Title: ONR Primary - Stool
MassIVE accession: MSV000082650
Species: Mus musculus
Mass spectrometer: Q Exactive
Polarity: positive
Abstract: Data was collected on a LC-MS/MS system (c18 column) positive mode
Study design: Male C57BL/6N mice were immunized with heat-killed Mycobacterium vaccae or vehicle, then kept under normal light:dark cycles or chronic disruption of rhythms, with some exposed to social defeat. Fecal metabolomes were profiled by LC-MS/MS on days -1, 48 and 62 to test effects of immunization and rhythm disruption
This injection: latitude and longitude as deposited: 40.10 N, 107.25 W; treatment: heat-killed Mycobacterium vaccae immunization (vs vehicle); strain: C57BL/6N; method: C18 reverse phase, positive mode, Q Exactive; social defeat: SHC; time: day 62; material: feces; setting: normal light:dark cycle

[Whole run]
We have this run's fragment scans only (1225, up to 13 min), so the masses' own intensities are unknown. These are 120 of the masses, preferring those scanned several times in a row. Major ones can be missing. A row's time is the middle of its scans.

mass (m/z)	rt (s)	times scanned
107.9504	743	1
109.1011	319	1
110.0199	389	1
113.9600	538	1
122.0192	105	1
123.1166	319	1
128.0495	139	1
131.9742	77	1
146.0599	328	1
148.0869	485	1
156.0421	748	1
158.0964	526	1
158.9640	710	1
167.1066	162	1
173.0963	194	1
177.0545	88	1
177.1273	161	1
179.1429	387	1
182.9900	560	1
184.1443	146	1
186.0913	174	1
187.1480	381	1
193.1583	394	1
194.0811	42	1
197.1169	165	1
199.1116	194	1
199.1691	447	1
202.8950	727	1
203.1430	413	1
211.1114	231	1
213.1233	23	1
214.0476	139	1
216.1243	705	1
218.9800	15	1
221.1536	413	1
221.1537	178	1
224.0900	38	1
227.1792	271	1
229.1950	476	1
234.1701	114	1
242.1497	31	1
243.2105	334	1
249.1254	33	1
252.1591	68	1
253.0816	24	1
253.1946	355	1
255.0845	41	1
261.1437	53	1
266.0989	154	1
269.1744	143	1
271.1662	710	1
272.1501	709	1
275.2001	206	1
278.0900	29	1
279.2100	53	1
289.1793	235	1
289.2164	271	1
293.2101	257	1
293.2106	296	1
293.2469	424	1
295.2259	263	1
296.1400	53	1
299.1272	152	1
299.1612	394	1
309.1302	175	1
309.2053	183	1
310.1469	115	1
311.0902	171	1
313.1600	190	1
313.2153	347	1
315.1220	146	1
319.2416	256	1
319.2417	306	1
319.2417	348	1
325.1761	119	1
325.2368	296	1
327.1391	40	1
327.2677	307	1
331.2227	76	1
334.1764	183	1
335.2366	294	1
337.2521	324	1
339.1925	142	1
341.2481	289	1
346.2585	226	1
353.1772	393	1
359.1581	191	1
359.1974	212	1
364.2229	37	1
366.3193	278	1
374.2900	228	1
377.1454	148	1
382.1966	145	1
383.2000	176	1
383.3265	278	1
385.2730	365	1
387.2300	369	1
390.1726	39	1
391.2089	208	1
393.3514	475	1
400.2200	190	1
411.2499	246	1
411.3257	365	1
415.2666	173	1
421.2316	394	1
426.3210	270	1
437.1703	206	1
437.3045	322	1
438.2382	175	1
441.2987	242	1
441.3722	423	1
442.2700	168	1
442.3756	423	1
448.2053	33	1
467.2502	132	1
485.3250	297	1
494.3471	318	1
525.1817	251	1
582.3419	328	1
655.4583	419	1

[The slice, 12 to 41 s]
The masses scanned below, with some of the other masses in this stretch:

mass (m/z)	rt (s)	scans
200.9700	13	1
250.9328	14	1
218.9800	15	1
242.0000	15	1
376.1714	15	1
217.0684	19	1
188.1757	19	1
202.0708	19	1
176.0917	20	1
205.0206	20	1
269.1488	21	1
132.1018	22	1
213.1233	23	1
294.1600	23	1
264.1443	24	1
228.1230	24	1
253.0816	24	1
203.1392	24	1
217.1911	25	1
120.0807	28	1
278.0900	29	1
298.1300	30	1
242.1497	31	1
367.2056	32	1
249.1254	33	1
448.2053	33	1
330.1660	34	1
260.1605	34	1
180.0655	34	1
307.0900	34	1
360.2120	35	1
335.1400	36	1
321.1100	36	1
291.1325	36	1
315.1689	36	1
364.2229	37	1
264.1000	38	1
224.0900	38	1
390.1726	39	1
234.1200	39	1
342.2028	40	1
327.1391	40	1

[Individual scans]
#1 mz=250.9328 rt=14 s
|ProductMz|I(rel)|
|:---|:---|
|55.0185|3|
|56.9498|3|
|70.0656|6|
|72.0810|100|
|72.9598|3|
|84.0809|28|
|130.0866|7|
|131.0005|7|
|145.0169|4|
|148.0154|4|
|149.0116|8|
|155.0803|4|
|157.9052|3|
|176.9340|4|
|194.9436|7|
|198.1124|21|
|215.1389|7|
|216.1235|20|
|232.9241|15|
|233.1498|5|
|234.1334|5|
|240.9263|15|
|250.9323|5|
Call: Reads as inorganic or metal-containing ion. A better scan would help confirm this.

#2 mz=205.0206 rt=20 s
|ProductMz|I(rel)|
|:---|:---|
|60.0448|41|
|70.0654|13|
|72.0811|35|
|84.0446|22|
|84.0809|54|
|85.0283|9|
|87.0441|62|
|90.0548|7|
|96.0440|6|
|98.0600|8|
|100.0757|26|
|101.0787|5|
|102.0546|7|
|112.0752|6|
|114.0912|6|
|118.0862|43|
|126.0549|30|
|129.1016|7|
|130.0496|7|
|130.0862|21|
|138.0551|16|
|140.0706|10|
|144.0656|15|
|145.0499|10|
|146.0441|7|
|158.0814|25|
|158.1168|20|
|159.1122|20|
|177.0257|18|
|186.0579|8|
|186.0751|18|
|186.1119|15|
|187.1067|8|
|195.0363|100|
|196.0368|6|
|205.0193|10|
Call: Mass differences fit CO to 177.0257. By mass alone: 85.0283 C4H5O2+.

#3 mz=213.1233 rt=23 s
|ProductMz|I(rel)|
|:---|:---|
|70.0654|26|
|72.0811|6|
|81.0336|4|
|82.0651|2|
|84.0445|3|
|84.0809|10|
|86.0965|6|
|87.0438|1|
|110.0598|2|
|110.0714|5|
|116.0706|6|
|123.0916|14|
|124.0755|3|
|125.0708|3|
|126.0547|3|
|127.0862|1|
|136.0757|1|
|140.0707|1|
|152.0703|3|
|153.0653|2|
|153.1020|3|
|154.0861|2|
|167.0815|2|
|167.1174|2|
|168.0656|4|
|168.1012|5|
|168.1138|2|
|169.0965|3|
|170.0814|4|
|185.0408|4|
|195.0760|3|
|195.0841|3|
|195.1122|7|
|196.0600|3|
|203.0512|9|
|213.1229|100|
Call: Likely formula C10H16N2O3 ([M+H]+, ion C10H17N2O3+). Class: Carboxylic acids and derivatives. A better scan would help confirm this.
Peak assignments: 70.0654: C4H8N+; 72.0811: C4H10N+; 81.0336: C5H5O+; 82.0651: C5H8N+; 84.0445: C4H6NO+; 84.0809: C5H10N+; 86.0965: C5H12N+; 87.0438: C4H7O2+; 110.0598: C6H8NO+; 116.0706: C5H10NO2+ (C5H7NO lost); 123.0916: C7H11N2+ (C3H6O3 lost); 124.0755: C7H10NO+ (C3H7NO2 lost); 125.0708: C6H9N2O+ (C4H8O2 lost); 126.0547: C6H8NO2+ (C4H9NO lost); 127.0862: C6H11N2O+ (C4H6O2 lost); 136.0757: C8H10NO+ (C2H7NO2 lost); 140.0707: C7H10NO2+ (C3H7NO lost); 152.0703: C8H10NO2+ (C2H7NO lost); 153.0653: C7H9N2O2+ (C3H8O lost); 153.1020: C8H13N2O+ (C2H4O2 lost); 154.0861: C8H12NO2+ (C2H5NO lost); 167.0815: C8H11N2O2+ (C2H6O lost); 167.1174: C9H15N2O+ (CH2O2 lost); 168.0656: C8H10NO3+ (C2H7N lost); 168.1012: C9H14NO2+ (CH3NO lost); 169.0965: C8H13N2O2+ (C2H4O lost); 170.0814: C8H12NO3+ (C2H5N lost); 195.1122: C10H15N2O2+ (H2O lost); 213.1229: C10H17N2O3+ precursor
Ranked candidates for C10H16N2O3 [M+H]+: 0.45 Pro-Pro, O=C(O)C1CCCN1C(=O)C1CCCN1; 0.03 2-cyclopropyl-2-(pyrrolidine-2-carbonylamino)acetic acid, O=C(NC(C(=O)O)C1CC1)C1CCCN1; 0.52 not listed

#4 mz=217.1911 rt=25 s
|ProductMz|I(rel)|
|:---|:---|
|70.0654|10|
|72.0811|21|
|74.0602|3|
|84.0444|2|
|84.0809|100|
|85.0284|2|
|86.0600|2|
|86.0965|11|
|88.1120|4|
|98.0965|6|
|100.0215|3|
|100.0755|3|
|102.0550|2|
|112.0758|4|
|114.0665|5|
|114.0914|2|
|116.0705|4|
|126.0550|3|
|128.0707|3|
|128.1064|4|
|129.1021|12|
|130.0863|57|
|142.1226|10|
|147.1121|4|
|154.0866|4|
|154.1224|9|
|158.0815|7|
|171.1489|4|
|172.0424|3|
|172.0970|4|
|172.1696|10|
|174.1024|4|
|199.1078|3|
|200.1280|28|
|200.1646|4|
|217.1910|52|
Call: Tentatively CCCC(C)NC(CCCCN)C(=O)O (C11H24N2O2, [M+H]+). Class: Carboxylic acids and derivatives.
Peak assignments: 70.0654: C4H8N+; 72.0811: C4H10N+; 84.0809: C5H10N+; 86.0965: C5H12N+; 98.0965: C6H12N+; 112.0758: C6H10NO+; 128.1064: C7H14NO+ (C4H11NO lost); 129.1021: C6H13N2O+ (C5H12O lost); 130.0863: C6H12NO2+ (C5H13N lost); 142.1226: C8H16NO+ (C3H9NO lost); 147.1121: C6H15N2O2+ (C5H10 lost); 154.1224: C9H16NO+; 172.1696: C10H22NO+ (CH3NO lost); 200.1646: C11H22NO2+ (NH3 lost); 217.1910: C11H25N2O2+ precursor
Ranked candidates for C11H24N2O2 [M+H]+: 0.55 CCCC(C)NC(CCCCN)C(=O)O; 0.05 2-amino-6-(pentan-2-ylamino)hexanoic acid, CCCC(C)NCCCCC(N)C(=O)O; 0.40 not listed

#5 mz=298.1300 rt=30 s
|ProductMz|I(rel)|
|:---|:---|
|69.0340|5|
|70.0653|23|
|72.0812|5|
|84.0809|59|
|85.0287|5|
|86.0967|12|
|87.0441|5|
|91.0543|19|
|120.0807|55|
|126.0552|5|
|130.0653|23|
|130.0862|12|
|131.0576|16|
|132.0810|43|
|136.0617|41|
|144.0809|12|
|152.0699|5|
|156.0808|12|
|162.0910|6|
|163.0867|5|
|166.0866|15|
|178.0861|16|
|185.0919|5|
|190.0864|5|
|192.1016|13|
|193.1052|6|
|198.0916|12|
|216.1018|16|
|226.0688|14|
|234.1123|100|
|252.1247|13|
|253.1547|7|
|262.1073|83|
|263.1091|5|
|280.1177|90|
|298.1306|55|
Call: Mass differences fit CH2O2 to 252.1247. By mass alone: 166.0866 C9H12NO2+, 156.0808 C11H10N+, 144.0809 C10H10N+, 136.0617 C5H6N5+, 132.0810 C9H10N+, 130.0862 C6H12NO2+, 130.0653 C9H8N+, 120.0807 C8H10N+, 91.0543 C7H7+, 87.0441 C4H7O2+, 86.0967 C5H12N+, 84.0809 C5H10N+, 72.0812 C4H10N+, 70.0653 C4H8N+, 69.0340 C4H5O+. Possible markers: 136.0617 (protonated adenine), 130.0653 (indole methylene), 120.0807 (phenylalanine immonium).

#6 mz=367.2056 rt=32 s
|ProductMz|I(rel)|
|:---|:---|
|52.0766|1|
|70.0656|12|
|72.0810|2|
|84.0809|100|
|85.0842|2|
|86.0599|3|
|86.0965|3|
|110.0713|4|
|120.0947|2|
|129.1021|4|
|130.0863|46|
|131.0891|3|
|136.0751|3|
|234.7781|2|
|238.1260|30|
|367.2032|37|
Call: Best ion formula, uncertain: C19H31N2O3S+.
Peak assignments: 70.0656: C4H8N+; 84.0809: C5H10N+; 130.0863: C6H12NO2+; 238.1260: C13H20NOS+; 367.2032: C19H31N2O3S+ precursor

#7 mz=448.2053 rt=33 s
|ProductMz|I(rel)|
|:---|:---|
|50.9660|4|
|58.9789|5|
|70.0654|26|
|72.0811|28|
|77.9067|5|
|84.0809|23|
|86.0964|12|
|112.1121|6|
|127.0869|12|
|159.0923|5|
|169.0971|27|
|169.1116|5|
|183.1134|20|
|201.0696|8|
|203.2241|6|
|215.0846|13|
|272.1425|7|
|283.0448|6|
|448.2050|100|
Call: By mass alone: 169.0971 C8H13N2O2+, 159.0923 C10H11N2+, 127.0869 C6H11N2O+, 112.1121 C7H14N+, 86.0964 C5H12N+, 84.0809 C5H10N+, 72.0811 C4H10N+, 70.0654 C4H8N+. Possible markers: 159.0923 (tryptophan immonium), 86.0964 (leucine or isoleucine immonium), 84.0809 (lysine or pipecolate immonium). Candidate ion formulas, none certain: C26H30N3O2S+ 0.33.

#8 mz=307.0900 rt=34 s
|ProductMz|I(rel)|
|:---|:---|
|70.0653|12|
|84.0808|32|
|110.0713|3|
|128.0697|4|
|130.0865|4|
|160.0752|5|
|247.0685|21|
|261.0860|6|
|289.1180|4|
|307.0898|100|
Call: Best ion formula, uncertain: C12H16N2NaO6+. A better scan would help confirm this.
Peak assignments: 70.0653: C4H8N+; 84.0808: C5H10N+; 128.0697: C6H10NO2+; 130.0865: C6H12NO2+; 160.0752: C10H10NO+; 247.0685: C10H12N2NaO4+ (C2H4O2 lost); 307.0898: C12H16N2NaO6+ precursor

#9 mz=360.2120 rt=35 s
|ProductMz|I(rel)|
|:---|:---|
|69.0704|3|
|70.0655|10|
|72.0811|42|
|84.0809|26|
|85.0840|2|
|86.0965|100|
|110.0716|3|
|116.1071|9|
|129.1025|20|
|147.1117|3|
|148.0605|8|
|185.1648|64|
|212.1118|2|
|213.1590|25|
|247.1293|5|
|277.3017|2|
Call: Likely formula C16H29N3O6 ([M+H]+, ion C16H30N3O6+). Class: Polypeptides.
Peak assignments: 70.0655: C4H8N+; 72.0811: C4H10N+; 84.0809: C5H10N+; 86.0965: C5H12N+; 116.1071: C6H14NO+; 129.1025: C6H13N2O+; 148.0605: C5H10NO4+; 185.1648: C10H21N2O+; 213.1590: C11H21N2O2+; 247.1293: C10H19N2O5+
Ranked candidates for C16H29N3O6 [M+H]+: 0.06 Val-Ile-Glu, CCC(C)C(NC(=O)C(N)C(C)C)C(=O)NC(CCC(=O)O)C(=O)O; 0.04 Leu-Val-Glu, CC(C)CC(N)C(=O)NC(C(=O)NC(CCC(=O)O)C(=O)O)C(C)C; 0.04 Ile-Val-Glu, CCC(C)C(N)C(=O)NC(C(=O)NC(CCC(=O)O)C(=O)O)C(C)C; 0.86 not listed

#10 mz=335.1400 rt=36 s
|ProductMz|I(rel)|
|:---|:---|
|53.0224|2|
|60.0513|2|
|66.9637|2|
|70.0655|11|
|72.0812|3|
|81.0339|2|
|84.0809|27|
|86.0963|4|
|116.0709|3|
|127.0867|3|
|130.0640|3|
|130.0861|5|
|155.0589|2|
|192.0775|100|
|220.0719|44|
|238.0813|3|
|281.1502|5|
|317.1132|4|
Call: By mass alone: 84.0809 C5H10N+, 70.0655 C4H8N+. Possible markers: 84.0809 (lysine or pipecolate immonium).

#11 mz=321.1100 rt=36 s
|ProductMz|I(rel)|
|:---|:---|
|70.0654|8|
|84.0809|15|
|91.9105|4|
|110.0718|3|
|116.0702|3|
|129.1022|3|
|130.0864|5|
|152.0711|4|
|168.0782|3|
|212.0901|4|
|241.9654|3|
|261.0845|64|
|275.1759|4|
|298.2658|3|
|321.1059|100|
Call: By mass alone: 152.0711 C8H10NO2+, 130.0864 C6H12NO2+, 129.1022 C6H13N2O+, 84.0809 C5H10N+, 70.0654 C4H8N+. Possible markers: 84.0809 (lysine or pipecolate immonium).

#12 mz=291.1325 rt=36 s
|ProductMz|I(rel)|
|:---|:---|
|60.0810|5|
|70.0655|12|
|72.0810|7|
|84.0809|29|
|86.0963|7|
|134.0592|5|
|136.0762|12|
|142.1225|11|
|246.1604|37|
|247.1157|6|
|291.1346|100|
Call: By mass alone: 142.1225 C8H16NO+, 136.0762 C8H10NO+, 86.0963 C5H12N+, 84.0809 C5H10N+, 72.0810 C4H10N+, 70.0655 C4H8N+, 60.0810 C3H10N+. Possible markers: 136.0762 (tyrosine immonium), 86.0963 (leucine or isoleucine immonium), 84.0809 (lysine or pipecolate immonium).

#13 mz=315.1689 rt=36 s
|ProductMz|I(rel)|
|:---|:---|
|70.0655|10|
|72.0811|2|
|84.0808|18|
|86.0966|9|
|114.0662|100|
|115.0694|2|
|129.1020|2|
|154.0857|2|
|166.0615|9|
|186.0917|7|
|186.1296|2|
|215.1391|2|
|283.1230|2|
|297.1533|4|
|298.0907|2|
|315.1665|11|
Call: By mass alone: 114.0662 C4H8N3O+, 86.0966 C5H12N+, 84.0808 C5H10N+, 70.0655 C4H8N+. Possible markers: 84.0808 (lysine or pipecolate immonium).

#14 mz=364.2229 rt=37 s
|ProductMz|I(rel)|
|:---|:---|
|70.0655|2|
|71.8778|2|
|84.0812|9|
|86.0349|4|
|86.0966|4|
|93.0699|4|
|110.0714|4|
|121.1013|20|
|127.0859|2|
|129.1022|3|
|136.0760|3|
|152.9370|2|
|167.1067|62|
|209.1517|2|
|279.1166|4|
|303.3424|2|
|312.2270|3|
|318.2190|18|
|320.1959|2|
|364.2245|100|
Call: Best ion formula, uncertain: C19H30N3O4+. A better scan would help confirm this.
Peak assignments: 84.0812: C5H10N+; 86.0966: C5H12N+; 93.0699: C7H9+; 110.0714: C5H8N3+; 121.1013: C9H13+; 129.1022: C6H13N2O+; 136.0760: C8H10NO+; 167.1067: C10H15O2+; 318.2190: C18H28N3O2+ (CH2O2 lost); 364.2245: C19H30N3O4+ precursor

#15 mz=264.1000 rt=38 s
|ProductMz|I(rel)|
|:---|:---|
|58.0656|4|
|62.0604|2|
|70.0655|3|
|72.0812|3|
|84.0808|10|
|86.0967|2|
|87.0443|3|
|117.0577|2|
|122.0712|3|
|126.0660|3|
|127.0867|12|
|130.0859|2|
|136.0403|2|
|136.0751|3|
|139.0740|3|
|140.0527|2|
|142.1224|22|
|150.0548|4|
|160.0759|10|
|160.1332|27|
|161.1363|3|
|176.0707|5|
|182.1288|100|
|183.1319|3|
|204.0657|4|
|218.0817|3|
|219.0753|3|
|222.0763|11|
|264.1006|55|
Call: By mass alone: 160.1332 C8H18NO2+, 127.0867 C6H11N2O+, 84.0808 C5H10N+.

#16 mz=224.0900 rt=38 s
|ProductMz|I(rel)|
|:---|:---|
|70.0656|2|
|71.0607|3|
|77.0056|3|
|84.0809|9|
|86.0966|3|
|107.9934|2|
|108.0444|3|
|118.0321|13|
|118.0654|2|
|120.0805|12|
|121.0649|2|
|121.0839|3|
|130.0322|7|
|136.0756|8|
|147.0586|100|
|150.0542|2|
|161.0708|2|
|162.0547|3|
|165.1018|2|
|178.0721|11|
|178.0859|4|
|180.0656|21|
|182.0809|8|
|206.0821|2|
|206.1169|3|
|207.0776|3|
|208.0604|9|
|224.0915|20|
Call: Best ion formula, uncertain: C9H15NNaO4+. This ion alone may not settle the call. Some main peaks are unassigned, so the spectrum may be mixed.

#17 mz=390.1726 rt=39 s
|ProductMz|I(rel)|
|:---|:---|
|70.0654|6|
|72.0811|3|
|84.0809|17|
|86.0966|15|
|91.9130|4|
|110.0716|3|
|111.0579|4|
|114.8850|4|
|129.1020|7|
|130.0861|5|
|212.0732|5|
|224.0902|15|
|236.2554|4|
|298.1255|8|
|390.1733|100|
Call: By mass alone: 130.0861 C6H12NO2+, 86.0966 C5H12N+, 84.0809 C5H10N+, 72.0811 C4H10N+, 70.0654 C4H8N+. Possible markers: 86.0966 (leucine or isoleucine immonium), 84.0809 (lysine or pipecolate immonium), 70.0654 (proline immonium).

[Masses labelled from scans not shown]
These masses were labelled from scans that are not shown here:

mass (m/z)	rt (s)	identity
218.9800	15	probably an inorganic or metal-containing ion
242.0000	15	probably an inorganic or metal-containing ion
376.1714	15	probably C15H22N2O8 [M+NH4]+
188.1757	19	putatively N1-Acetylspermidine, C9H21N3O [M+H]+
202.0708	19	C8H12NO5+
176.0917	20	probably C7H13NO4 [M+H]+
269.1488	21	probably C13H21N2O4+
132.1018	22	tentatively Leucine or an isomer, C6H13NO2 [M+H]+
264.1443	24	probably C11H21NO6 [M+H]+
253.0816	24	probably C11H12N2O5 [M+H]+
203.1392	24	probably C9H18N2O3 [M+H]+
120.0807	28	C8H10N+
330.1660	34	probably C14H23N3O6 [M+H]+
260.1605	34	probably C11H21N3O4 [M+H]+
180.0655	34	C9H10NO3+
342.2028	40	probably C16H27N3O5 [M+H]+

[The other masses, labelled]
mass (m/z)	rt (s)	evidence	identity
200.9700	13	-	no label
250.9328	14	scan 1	probably an inorganic or metal-containing ion
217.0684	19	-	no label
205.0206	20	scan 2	no label
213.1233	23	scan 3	probably C10H16N2O3 [M+H]+
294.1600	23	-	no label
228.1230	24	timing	probably [M+H-2H2O]+ of the molecule that gives 264.1443 (C11H21NO6)
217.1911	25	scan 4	tentatively CCCC(C)NC(CCCCN)C(=O)O, C11H24N2O2 [M+H]+
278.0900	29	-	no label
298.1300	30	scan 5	no label
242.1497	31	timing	probably [M+H-H2O]+ of the molecule that gives 260.1605 (C11H21N3O4)
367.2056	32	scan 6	tentatively C19H31N2O3S+
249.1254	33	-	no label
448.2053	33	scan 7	no label
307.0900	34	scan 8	tentatively C12H16N2NaO6+
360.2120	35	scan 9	probably C16H29N3O6 [M+H]+
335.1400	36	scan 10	no label
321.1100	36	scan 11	no label
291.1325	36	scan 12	no label
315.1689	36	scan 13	no label
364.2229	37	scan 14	tentatively C19H30N3O4+
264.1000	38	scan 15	no label
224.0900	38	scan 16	tentatively C9H15NNaO4+ (the spectrum may be mixed)
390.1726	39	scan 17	no label
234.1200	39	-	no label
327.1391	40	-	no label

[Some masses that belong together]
- At 24 s, 2 masses probably come from one molecule, C11H21NO6: 264.1443 [M+H]+ and 228.1230 [M+H-2H2O]+.
- At 34 s, 2 masses probably come from one molecule, C11H21N3O4: 260.1605 [M+H]+ and 242.1497 [M+H-H2O]+.